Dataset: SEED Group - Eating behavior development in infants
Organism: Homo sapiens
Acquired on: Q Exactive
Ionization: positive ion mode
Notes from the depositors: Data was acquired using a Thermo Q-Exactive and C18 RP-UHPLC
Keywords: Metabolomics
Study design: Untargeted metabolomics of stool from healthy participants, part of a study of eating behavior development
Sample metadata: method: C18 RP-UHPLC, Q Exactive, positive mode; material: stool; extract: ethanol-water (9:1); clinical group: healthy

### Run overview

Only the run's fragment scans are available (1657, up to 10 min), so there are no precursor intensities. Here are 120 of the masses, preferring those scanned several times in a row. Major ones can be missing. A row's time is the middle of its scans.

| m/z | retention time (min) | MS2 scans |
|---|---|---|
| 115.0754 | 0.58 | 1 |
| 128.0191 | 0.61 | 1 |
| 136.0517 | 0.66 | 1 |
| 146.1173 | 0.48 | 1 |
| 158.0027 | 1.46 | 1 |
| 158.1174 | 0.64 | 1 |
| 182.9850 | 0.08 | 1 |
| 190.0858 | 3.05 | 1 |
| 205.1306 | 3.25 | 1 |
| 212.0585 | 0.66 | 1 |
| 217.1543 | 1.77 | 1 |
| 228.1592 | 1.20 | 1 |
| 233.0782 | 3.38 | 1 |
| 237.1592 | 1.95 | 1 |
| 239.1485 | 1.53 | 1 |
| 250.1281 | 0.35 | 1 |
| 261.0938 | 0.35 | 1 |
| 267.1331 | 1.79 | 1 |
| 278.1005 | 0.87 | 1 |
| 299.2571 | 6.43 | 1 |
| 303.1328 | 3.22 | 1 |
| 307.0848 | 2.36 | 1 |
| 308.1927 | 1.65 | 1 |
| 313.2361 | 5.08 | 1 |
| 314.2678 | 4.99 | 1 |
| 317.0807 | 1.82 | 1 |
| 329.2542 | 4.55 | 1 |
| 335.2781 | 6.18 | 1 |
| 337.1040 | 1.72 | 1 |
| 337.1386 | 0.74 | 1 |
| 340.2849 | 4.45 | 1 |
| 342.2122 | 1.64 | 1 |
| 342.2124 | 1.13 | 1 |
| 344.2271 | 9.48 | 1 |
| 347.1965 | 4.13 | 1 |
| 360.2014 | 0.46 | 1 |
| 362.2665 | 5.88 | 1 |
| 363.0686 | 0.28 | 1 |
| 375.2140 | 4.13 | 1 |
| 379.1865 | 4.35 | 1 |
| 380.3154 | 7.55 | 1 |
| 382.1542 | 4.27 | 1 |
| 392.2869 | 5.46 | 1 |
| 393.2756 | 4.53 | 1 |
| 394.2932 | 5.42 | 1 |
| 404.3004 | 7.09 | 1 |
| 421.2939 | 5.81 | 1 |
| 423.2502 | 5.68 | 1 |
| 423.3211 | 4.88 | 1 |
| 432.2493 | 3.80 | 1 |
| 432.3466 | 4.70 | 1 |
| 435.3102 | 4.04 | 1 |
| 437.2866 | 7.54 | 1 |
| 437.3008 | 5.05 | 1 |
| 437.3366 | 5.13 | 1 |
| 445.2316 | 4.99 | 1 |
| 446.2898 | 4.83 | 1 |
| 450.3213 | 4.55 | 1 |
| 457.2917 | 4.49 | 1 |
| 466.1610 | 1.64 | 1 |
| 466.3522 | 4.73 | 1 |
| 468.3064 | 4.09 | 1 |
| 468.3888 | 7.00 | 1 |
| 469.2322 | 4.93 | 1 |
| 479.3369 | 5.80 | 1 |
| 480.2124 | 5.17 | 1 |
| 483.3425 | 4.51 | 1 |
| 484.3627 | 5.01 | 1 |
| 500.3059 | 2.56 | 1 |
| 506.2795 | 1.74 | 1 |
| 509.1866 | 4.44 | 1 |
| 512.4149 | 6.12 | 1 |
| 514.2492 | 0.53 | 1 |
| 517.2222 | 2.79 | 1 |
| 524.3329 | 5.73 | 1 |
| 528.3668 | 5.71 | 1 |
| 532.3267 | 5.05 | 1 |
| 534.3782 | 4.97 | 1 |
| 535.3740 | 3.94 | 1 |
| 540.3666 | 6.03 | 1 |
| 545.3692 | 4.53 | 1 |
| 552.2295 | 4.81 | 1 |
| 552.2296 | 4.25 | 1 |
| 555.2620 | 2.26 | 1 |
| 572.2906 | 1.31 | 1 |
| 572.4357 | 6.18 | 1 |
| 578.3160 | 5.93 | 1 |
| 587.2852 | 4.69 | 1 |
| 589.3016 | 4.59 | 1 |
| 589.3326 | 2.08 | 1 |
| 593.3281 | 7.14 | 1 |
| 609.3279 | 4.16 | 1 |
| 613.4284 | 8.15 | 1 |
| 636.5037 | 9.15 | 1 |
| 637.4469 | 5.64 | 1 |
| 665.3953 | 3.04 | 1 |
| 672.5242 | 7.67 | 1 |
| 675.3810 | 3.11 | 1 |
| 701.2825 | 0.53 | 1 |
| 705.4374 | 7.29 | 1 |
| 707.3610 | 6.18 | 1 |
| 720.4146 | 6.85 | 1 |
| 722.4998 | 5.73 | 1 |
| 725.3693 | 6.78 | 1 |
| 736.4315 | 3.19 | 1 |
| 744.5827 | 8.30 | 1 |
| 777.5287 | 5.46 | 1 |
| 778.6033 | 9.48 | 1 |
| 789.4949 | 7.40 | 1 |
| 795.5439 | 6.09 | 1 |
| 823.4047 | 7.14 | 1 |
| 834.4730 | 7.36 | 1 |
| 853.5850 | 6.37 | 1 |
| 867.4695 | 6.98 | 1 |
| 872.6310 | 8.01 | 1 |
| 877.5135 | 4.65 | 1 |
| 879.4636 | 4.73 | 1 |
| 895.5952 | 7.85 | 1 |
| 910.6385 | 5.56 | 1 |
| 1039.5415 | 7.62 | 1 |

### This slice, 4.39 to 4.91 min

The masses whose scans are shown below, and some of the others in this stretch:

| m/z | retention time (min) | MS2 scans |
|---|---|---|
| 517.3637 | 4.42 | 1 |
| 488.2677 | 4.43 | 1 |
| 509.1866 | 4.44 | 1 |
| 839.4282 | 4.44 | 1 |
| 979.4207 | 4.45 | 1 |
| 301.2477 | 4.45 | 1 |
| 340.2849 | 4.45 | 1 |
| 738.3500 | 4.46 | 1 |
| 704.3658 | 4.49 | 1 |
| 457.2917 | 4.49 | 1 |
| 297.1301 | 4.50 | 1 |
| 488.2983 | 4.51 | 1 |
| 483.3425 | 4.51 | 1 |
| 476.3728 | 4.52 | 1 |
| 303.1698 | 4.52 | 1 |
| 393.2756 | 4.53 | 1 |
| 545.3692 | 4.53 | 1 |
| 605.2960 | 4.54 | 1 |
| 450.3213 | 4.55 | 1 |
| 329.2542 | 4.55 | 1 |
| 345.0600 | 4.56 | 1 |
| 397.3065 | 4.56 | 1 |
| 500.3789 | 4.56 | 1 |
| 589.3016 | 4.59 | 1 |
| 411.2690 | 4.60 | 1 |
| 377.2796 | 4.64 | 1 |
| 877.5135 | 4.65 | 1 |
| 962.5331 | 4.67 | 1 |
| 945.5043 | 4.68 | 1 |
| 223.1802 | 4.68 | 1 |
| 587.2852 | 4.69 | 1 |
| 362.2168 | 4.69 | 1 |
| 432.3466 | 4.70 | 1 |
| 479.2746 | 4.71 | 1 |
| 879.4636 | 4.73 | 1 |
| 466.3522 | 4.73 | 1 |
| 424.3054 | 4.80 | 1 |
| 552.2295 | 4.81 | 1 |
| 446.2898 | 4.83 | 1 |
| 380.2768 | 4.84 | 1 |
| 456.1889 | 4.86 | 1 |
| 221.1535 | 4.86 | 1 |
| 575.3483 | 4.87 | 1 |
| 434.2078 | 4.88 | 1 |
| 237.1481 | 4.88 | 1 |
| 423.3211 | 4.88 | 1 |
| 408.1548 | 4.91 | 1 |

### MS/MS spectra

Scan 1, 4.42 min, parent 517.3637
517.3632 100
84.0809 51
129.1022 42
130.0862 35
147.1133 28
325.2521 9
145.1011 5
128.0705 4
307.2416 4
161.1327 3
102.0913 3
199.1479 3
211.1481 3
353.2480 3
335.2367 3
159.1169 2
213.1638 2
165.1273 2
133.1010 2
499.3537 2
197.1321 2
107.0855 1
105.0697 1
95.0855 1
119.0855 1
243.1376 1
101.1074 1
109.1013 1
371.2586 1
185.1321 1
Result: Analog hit: Lys-CDCA | CC(CCC(=O)NC(CCCCN)C(=O)O)C1CCC2C3C(O)CC4CC(O)CCC4(C)C3CCC12C | [M+H]+ | delta -4.0313 | -H4. So [M+H]+ of C30H48N2O5. Reads as four fewer hydrogens (two more double bonds or rings). The link is tentative.
Fragment ions:
  517.3632 = C30H49N2O5+ (precursor)
  213.1638 = C16H21+
  211.1481 = C16H19+
  199.1479 = C15H19+
  197.1321 = C15H17+
  185.1321 = C14H17+
  161.1327 = C12H17+
  159.1169 = C12H15+
  147.1133 = C6H15N2O2+
  145.1011 = C11H13+
  133.1010 = C10H13+
  130.0862 = C6H12NO2+
  129.1022 = C6H13N2O+
  128.0705 = C6H10NO2+
  119.0855 = C9H11+
  109.1013 = C8H13+
  107.0855 = C8H11+
  105.0697 = C8H9+
  101.1074 = C5H13N2+
  95.0855 = C7H11+
  84.0809 = C5H10N+

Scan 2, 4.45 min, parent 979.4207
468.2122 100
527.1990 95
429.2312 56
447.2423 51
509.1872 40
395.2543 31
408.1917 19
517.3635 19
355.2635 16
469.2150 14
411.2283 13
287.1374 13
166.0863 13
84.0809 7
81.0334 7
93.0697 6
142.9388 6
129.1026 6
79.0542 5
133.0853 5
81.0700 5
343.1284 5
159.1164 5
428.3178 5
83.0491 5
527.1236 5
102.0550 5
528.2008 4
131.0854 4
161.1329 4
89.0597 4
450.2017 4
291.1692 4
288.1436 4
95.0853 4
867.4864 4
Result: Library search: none. No formula scored well. By mass alone: 159.1164 C12H15+, 129.1026 C6H13N2O+, 93.0697 C7H9+, 84.0809 C5H10N+, 81.0700 C6H9+, 81.0334 C5H5O+, 79.0542 C6H7+.

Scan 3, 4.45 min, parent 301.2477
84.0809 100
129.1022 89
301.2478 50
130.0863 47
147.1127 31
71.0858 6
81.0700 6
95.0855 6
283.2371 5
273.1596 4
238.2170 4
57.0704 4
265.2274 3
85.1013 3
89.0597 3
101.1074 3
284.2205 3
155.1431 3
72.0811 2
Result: C16H32N2O3, seen as [M+H]+. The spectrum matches Lys-C10:0, CCCCCCCCCC(=O)NC(CCCCN)C(=O)O (MSI level 2). Ambiguous: C10:0 N-Acyl Lysine (CCCCCCCCCC(=O)NCCCCC(N)C(=O)O) fits too.
Fragment ions:
  301.2478 = C16H33N2O3+ (precursor)
  284.2205 = C16H30NO3+ (NH3 lost)
  283.2371 = C16H31N2O2+ (H2O lost)
  265.2274 = C16H29N2O+ (2 H2O lost)
  238.2170 = C15H28NO+ (CH5NO2 lost)
  155.1431 = C10H19O+
  147.1127 = C6H15N2O2+
  130.0863 = C6H12NO2+
  129.1022 = C6H13N2O+
  101.1074 = C5H13N2+
  95.0855 = C7H11+
  85.1013 = C6H13+
  84.0809 = C5H10N+
  81.0700 = C6H9+
  71.0858 = C5H11+
  57.0704 = C4H9+

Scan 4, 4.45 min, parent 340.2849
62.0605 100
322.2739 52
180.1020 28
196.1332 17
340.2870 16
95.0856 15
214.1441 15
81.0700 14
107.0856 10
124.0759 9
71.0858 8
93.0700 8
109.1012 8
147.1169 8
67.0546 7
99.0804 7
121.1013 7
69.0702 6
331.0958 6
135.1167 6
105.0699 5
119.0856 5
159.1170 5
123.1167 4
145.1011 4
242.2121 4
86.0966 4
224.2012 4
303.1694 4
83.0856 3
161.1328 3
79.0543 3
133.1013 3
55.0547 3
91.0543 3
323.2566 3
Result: Likely formula C20H37NO3 ([M+H]+, ion C20H38NO3+).
Fragment ions:
  340.2870 = C20H38NO3+ (precursor)
  322.2739 = C20H36NO2+ (H2O lost)
  242.2121 = C14H28NO2+ (C6H10O lost)
  214.1441 = C11H20NO3+
  196.1332 = C11H18NO2+
  180.1020 = C10H14NO2+
  159.1170 = C12H15+
  147.1169 = C11H15+
  145.1011 = C11H13+
  135.1167 = C10H15+
  124.0759 = C7H10NO+
  123.1167 = C9H15+
  119.0856 = C9H11+
  109.1012 = C8H13+
  107.0856 = C8H11+
  105.0699 = C8H9+
  99.0804 = C6H11O+
  95.0856 = C7H11+
  93.0700 = C7H9+
  86.0966 = C5H12N+
  81.0700 = C6H9+
  71.0858 = C5H11+
  69.0702 = C5H9+
  67.0546 = C5H7+
  62.0605 = C2H8NO+

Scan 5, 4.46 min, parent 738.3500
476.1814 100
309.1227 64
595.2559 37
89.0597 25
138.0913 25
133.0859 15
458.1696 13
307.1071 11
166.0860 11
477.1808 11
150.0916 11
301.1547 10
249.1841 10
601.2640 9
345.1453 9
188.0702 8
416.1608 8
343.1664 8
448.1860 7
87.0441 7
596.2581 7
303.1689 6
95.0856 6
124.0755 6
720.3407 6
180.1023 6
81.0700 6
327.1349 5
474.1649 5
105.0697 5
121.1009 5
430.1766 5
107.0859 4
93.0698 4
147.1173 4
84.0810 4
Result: Best ion formula, uncertain: C41H48N5O8+.
Fragment ions:
  720.3407 = C41H46N5O7+ (H2O lost)
  601.2640 = C33H37N4O7+
  477.1808 = C30H25N2O4+
  476.1814 = C26H26N3O6+
  474.1649 = C26H24N3O6+
  458.1696 = C26H24N3O5+
  448.1860 = C25H26N3O5+
  430.1766 = C25H24N3O4+
  416.1608 = C24H22N3O4+
  345.1453 = C18H21N2O5+
  343.1664 = C19H23N2O4+
  327.1349 = C18H19N2O4+
  309.1227 = C18H17N2O3+
  307.1071 = C18H15N2O3+
  301.1547 = C17H21N2O3+
  249.1841 = C16H25O2+
  188.0702 = C11H10NO2+
  180.1023 = C10H14NO2+
  166.0860 = C9H12NO2+
  150.0916 = C9H12NO+
  147.1173 = C11H15+
  138.0913 = C8H12NO+
  124.0755 = C7H10NO+
  107.0859 = C8H11+
  105.0697 = C8H9+
  95.0856 = C7H11+
  93.0698 = C7H9+
  87.0441 = C4H7O2+
  84.0810 = C5H10N+
  81.0700 = C6H9+

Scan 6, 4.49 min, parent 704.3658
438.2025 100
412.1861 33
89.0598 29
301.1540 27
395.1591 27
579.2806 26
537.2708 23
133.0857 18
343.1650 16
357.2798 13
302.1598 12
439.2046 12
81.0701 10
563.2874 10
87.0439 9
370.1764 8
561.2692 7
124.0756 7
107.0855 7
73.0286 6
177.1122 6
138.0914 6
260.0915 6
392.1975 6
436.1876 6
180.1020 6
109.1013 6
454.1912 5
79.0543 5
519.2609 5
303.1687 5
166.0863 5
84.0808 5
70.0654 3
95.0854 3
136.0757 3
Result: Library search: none. No formula scored well. By mass alone: 138.0914 C8H12NO+, 124.0756 C7H10NO+, 109.1013 C8H13+, 107.0855 C8H11+, 89.0598 C4H9O2+, 87.0439 C4H7O2+, 81.0701 C6H9+, 79.0543 C6H7+, 73.0286 C3H5O2+. Often a marker: 89.0598 (polyethylene glycol unit); isomers are possible.

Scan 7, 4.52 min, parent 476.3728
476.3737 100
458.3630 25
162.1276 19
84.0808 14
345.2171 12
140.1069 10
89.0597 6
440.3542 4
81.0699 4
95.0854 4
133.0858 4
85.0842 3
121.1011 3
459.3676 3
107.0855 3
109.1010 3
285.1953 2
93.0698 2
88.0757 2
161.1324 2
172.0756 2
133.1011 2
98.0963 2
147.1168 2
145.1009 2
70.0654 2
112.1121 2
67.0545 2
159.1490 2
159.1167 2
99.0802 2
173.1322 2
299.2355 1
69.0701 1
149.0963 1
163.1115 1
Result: Ion formula C29H50NO4+; adduct and structure open. Likely class: Steroids and steroid derivatives. A better scan would help confirm this.
Fragment ions:
  476.3737 = C29H50NO4+ (precursor)
  458.3630 = C29H48NO3+ (H2O lost)
  440.3542 = C29H46NO2+ (2 H2O lost)
  299.2355 = C21H31O+
  173.1322 = C13H17+
  172.0756 = C11H10NO+
  163.1115 = C11H15O+
  162.1276 = C11H16N+
  161.1324 = C12H17+
  159.1167 = C12H15+
  149.0963 = C10H13O+
  147.1168 = C11H15+
  145.1009 = C11H13+
  140.1069 = C8H14NO+
  133.1011 = C10H13+
  112.1121 = C7H14N+
  109.1010 = C8H13+
  107.0855 = C8H11+
  99.0802 = C6H11O+
  98.0963 = C6H12N+
  95.0854 = C7H11+
  93.0698 = C7H9+
  88.0757 = C4H10NO+
  84.0808 = C5H10N+
  81.0699 = C6H9+
  70.0654 = C4H8N+
  69.0701 = C5H9+
  67.0545 = C5H7+

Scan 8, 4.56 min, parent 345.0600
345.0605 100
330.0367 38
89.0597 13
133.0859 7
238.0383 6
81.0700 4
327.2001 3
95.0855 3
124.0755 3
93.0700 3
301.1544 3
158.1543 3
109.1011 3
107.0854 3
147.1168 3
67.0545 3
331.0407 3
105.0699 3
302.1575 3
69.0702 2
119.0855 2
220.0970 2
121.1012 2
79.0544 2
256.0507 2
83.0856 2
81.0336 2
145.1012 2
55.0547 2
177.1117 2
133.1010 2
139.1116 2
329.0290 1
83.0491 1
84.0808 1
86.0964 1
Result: Likely formula C17H12O8 ([M+H]+, ion C17H13O8+).
Fragment ions:
  345.0605 = C17H13O8+ (precursor)
  330.0367 = C16H10O8+•
  81.0336 = C5H5O+
  79.0544 = C6H7+
  67.0545 = C5H7+

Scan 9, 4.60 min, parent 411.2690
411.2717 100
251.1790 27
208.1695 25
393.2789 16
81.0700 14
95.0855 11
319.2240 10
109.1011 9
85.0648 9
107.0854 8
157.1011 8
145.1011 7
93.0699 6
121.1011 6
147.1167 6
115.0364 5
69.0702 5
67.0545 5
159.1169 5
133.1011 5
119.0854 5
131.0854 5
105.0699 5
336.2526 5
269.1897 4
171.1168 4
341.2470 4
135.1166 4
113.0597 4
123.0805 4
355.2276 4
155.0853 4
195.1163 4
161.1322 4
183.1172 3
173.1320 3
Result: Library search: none. No formula scored well. By mass alone: 173.1320 C13H17+, 171.1168 C13H15+, 161.1322 C12H17+, 159.1169 C12H15+, 157.1011 C12H13+, 155.0853 C12H11+, 147.1167 C11H15+, 145.1011 C11H13+, 135.1166 C10H15+, 133.1011 C10H13+, 131.0854 C10H11+, 123.0805 C8H11O+, 119.0854 C9H11+, 113.0597 C6H9O2+, 109.1011 C8H13+, 107.0854 C8H11+, 105.0699 C8H9+, 95.0855 C7H11+, 93.0699 C7H9+, 85.0648 C5H9O+, 81.0700 C6H9+, 69.0702 C5H9+, 67.0545 C5H7+.

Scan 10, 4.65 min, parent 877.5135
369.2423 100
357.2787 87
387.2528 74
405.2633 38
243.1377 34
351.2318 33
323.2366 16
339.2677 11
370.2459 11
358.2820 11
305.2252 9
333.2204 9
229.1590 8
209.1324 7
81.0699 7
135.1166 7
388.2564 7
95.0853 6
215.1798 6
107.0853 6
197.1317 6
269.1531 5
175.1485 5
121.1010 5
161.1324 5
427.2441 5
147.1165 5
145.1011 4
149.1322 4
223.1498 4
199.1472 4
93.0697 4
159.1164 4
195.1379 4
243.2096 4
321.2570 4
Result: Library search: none. No formula scored well. By mass alone: 161.1324 C12H17+, 135.1166 C10H15+, 107.0853 C8H11+, 95.0853 C7H11+, 81.0699 C6H9+.

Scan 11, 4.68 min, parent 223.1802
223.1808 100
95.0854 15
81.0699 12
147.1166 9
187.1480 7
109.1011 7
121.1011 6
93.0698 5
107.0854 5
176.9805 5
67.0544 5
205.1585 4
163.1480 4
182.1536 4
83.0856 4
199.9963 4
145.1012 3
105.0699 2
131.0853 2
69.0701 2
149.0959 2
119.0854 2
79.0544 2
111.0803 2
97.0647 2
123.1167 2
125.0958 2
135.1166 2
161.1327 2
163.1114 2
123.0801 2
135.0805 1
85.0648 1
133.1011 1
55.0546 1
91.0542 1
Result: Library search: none. Ranked ion formulas (unconfirmed): C13H23N2O+, score 0.31. By mass alone: 163.1480 C12H19+, 161.1327 C12H17+, 147.1166 C11H15+, 135.1166 C10H15+, 135.0805 C9H11O+, 133.1011 C10H13+, 123.1167 C9H15+, 119.0854 C9H11+, 109.1011 C8H13+, 107.0854 C8H11+, 105.0699 C8H9+, 97.0647 C6H9O+, 95.0854 C7H11+, 93.0698 C7H9+, 91.0542 C7H7+, 85.0648 C5H9O+, 83.0856 C6H11+, 81.0699 C6H9+, 79.0544 C6H7+, 69.0701 C5H9+, 67.0544 C5H7+, 55.0546 C4H7+.

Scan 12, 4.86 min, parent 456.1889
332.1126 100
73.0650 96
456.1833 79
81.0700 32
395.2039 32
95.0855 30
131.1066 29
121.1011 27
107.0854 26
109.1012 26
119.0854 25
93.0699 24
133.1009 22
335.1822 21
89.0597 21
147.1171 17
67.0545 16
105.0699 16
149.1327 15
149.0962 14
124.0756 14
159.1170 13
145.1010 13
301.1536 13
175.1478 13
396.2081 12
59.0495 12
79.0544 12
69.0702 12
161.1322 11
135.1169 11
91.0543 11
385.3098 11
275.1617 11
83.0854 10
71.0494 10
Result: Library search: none. Ranked ion formulas (unconfirmed): C20H31N3O7P+, score 0.16. By mass alone: 161.1322 C12H17+, 159.1170 C12H15+, 149.1327 C11H17+, 149.0962 C10H13O+, 147.1171 C11H15+, 145.1010 C11H13+, 135.1169 C10H15+, 133.1009 C10H13+, 131.1066 C7H15O2+, 124.0756 C7H10NO+, 119.0854 C9H11+, 109.1012 C8H13+, 107.0854 C8H11+, 105.0699 C8H9+, 95.0855 C7H11+, 93.0699 C7H9+, 91.0543 C7H7+, 89.0597 C4H9O2+, 83.0854 C6H11+, 81.0700 C6H9+, 79.0544 C6H7+, 73.0650 C4H9O+, 71.0494 C4H7O+, 69.0702 C5H9+, 67.0545 C5H7+, 59.0495 C3H7O+. Often a marker: 89.0597 (polyethylene glycol unit); isomers are possible.

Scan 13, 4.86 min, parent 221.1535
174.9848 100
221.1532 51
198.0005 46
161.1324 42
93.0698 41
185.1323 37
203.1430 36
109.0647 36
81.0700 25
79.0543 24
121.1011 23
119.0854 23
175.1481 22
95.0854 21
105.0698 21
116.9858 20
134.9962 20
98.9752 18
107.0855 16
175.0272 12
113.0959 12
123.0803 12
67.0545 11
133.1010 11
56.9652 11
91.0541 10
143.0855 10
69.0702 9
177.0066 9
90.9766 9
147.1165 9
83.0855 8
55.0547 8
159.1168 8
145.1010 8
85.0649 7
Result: Ion formula C14H21O2+; adduct and structure open.
Fragment ions:
  221.1532 = C14H21O2+ (precursor)
  203.1430 = C14H19O+ (H2O lost)
  185.1323 = C14H17+ (2 H2O lost)
  175.1481 = C13H19+ (CH2O2 lost)
  161.1324 = C12H17+ (C2H4O2 lost)
  159.1168 = C12H15+ (C2H6O2 lost)
  147.1165 = C11H15+ (C3H6O2 lost)
  145.1010 = C11H13+ (C3H8O2 lost)
  143.0855 = C11H11+
  133.1010 = C10H13+ (C4H8O2 lost)
  123.0803 = C8H11O+ (C6H10O lost)
  119.0854 = C9H11+
  113.0959 = C7H13O+
  109.0647 = C7H9O+
  107.0855 = C8H11+
  105.0698 = C8H9+
  95.0854 = C7H11+
  93.0698 = C7H9+
  91.0541 = C7H7+
  85.0649 = C5H9O+
  83.0855 = C6H11+
  81.0700 = C6H9+
  79.0543 = C6H7+
  69.0702 = C5H9+
  67.0545 = C5H7+
  55.0547 = C4H7+

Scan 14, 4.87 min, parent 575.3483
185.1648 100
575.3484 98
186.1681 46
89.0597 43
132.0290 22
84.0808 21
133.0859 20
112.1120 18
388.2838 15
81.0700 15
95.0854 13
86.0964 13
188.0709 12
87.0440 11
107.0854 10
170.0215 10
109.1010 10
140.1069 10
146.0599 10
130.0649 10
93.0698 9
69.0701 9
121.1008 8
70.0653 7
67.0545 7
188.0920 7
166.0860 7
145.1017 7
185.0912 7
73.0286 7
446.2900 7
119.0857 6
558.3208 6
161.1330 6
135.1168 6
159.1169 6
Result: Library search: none. No formula scored well. By mass alone: 161.1330 C12H17+, 159.1169 C12H15+, 145.1017 C11H13+, 140.1069 C8H14NO+, 135.1168 C10H15+, 133.0859 C6H13O3+, 130.0649 C9H8N+, 119.0857 C9H11+, 112.1120 C7H14N+, 109.1010 C8H13+, 107.0854 C8H11+, 95.0854 C7H11+, 93.0698 C7H9+, 89.0597 C4H9O2+, 87.0440 C4H7O2+, 86.0964 C5H12N+, 84.0808 C5H10N+, 81.0700 C6H9+, 73.0286 C3H5O2+, 70.0653 C4H8N+, 69.0701 C5H9+, 67.0545 C5H7+. Often a marker: 133.0859 (polyethylene glycol unit), 89.0597 (polyethylene glycol unit), 84.0808 (lysine or pipecolate immonium); isomers are possible.

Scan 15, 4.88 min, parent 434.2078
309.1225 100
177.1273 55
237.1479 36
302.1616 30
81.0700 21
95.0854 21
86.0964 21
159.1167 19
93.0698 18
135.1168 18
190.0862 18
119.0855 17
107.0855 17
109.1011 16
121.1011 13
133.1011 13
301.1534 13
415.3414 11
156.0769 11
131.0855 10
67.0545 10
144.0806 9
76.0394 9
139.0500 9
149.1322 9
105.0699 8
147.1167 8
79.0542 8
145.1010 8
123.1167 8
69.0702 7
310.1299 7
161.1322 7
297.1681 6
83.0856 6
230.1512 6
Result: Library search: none. Ranked ion formulas (unconfirmed): C25H28N3O4+, score 0.08. By mass alone: 161.1322 C12H17+, 159.1167 C12H15+, 149.1322 C11H17+, 147.1167 C11H15+, 145.1010 C11H13+, 144.0806 C10H10N+, 139.0500 C6H7N2O2+, 135.1168 C10H15+, 133.1011 C10H13+, 131.0855 C10H11+, 123.1167 C9H15+, 119.0855 C9H11+, 109.1011 C8H13+, 107.0855 C8H11+, 105.0699 C8H9+, 95.0854 C7H11+, 93.0698 C7H9+, 86.0964 C5H12N+, 83.0856 C6H11+, 81.0700 C6H9+, 79.0542 C6H7+, 76.0394 C2H6NO2+, 69.0702 C5H9+, 67.0545 C5H7+. Often a marker: 86.0964 (leucine or isoleucine immonium); isomers are possible.

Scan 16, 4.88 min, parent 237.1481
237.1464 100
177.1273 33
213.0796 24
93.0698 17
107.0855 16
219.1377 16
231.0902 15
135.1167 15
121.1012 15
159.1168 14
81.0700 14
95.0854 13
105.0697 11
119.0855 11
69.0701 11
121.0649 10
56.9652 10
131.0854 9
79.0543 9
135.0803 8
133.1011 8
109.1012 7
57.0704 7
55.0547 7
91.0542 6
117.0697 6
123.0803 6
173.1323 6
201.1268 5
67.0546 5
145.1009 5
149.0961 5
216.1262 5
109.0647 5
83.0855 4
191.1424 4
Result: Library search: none. No formula scored well. Precursor loses H2O to 219.1377, 2 H2O to 201.1268, C2H4O2 to 177.1273, CH2O2 + H2O to 173.1323. By mass alone: 173.1323 C13H17+, 159.1168 C12H15+, 149.0961 C10H13O+, 145.1009 C11H13+, 135.1167 C10H15+, 135.0803 C9H11O+, 133.1011 C10H13+, 131.0854 C10H11+, 123.0803 C8H11O+, 121.0649 C8H9O+, 119.0855 C9H11+, 117.0697 C9H9+, 109.1012 C8H13+, 109.0647 C7H9O+, 107.0855 C8H11+, 105.0697 C8H9+, 95.0854 C7H11+, 93.0698 C7H9+, 91.0542 C7H7+, 83.0855 C6H11+, 81.0700 C6H9+, 79.0543 C6H7+, 69.0701 C5H9+, 67.0546 C5H7+, 57.0704 C4H9+, 55.0547 C4H7+. Often a marker: 91.0542 (benzyl or tropylium); isomers are possible.

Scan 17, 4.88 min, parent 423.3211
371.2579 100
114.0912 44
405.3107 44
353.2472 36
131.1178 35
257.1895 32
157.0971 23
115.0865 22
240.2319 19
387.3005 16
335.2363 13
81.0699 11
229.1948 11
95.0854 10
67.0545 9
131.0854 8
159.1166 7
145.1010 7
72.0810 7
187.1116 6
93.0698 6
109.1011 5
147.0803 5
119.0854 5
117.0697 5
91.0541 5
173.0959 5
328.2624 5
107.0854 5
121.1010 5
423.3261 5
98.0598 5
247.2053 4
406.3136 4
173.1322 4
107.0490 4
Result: Best ion formula, uncertain: C24H43N2O4+. A better scan would help confirm this.
Fragment ions:
  423.3261 = C24H43N2O4+ (precursor)
  405.3107 = C24H41N2O3+ (H2O lost)
  387.3005 = C24H39N2O2+ (2 H2O lost)
  328.2624 = C22H34NO+
  247.2053 = C17H27O+
  240.2319 = C15H30NO+
  229.1948 = C17H25+
  187.1116 = C13H15O+
  173.1322 = C13H17+
  173.0959 = C12H13O+
  159.1166 = C12H15+
  157.0971 = C7H13N2O2+
  147.0803 = C10H11O+
  145.1010 = C11H13+
  131.1178 = C6H15N2O+
  131.0854 = C10H11+
  119.0854 = C9H11+
  117.0697 = C9H9+
  115.0865 = C5H11N2O+
  114.0912 = C6H12NO+
  109.1011 = C8H13+
  107.0854 = C8H11+
  98.0598 = C5H8NO+
  95.0854 = C7H11+
  93.0698 = C7H9+
  91.0541 = C7H7+
  81.0699 = C6H9+
  72.0810 = C4H10N+
  67.0545 = C5H7+

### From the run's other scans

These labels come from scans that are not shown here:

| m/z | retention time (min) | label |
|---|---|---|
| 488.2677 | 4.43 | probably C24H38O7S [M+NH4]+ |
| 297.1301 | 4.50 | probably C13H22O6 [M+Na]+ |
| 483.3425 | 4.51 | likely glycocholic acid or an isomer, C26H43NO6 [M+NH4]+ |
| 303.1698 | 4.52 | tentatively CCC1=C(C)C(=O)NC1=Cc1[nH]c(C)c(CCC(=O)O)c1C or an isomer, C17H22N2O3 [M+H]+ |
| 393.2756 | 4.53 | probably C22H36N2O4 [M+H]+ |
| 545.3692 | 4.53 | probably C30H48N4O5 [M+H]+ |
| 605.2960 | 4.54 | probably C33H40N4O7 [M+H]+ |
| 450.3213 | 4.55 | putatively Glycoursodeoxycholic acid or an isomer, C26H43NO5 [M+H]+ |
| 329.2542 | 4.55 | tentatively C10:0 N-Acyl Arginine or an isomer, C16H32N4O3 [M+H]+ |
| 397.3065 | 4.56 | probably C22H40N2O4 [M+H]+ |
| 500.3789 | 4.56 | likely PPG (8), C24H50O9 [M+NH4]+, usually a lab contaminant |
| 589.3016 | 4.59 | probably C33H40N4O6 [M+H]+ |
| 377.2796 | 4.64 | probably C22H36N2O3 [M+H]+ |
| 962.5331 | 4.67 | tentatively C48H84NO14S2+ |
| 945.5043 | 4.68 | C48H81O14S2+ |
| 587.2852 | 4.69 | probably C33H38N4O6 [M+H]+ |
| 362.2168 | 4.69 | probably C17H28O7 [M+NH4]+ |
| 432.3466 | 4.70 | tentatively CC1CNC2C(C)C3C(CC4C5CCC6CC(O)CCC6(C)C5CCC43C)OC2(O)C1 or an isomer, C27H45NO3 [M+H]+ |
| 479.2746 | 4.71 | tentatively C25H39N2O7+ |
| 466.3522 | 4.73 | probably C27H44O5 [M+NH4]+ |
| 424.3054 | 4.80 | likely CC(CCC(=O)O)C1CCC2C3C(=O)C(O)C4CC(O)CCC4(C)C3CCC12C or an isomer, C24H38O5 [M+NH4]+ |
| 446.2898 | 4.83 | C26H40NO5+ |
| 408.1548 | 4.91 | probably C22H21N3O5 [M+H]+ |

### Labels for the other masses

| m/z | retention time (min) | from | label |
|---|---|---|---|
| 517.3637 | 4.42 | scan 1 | probably C30H48N2O5 [M+H]+ |
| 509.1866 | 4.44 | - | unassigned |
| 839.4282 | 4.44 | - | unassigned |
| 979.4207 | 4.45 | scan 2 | unassigned |
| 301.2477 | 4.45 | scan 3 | putatively Lys-C10:0 or an isomer, C16H32N2O3 [M+H]+ |
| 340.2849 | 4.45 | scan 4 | probably C20H37NO3 [M+H]+ |
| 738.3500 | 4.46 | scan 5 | tentatively C41H48N5O8+ |
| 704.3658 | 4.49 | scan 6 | unassigned |
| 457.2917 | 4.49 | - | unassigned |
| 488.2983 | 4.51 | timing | probably [M+Na]+ of the molecule that gives 483.3425 (likely glycocholic acid or an isomer) |
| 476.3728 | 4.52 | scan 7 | probably C29H50NO4+ |
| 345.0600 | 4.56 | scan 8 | probably C17H12O8 [M+H]+ |
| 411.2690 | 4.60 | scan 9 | unassigned |
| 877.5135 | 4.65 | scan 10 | unassigned |
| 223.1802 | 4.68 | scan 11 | unassigned |
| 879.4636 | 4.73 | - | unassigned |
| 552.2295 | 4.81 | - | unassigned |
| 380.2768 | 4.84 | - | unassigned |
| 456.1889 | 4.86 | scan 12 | unassigned |
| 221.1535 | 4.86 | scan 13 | C14H21O2+ |
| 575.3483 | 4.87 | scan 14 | unassigned |
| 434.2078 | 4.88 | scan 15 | unassigned |
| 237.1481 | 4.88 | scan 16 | unassigned |
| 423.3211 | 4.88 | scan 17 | tentatively C24H43N2O4+ |

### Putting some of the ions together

- At 4.51 min, 2 masses probably come from one molecule, likely glycocholic acid or an isomer (C26H43NO6): 483.3425 [M+NH4]+ and 488.2983 [M+Na]+.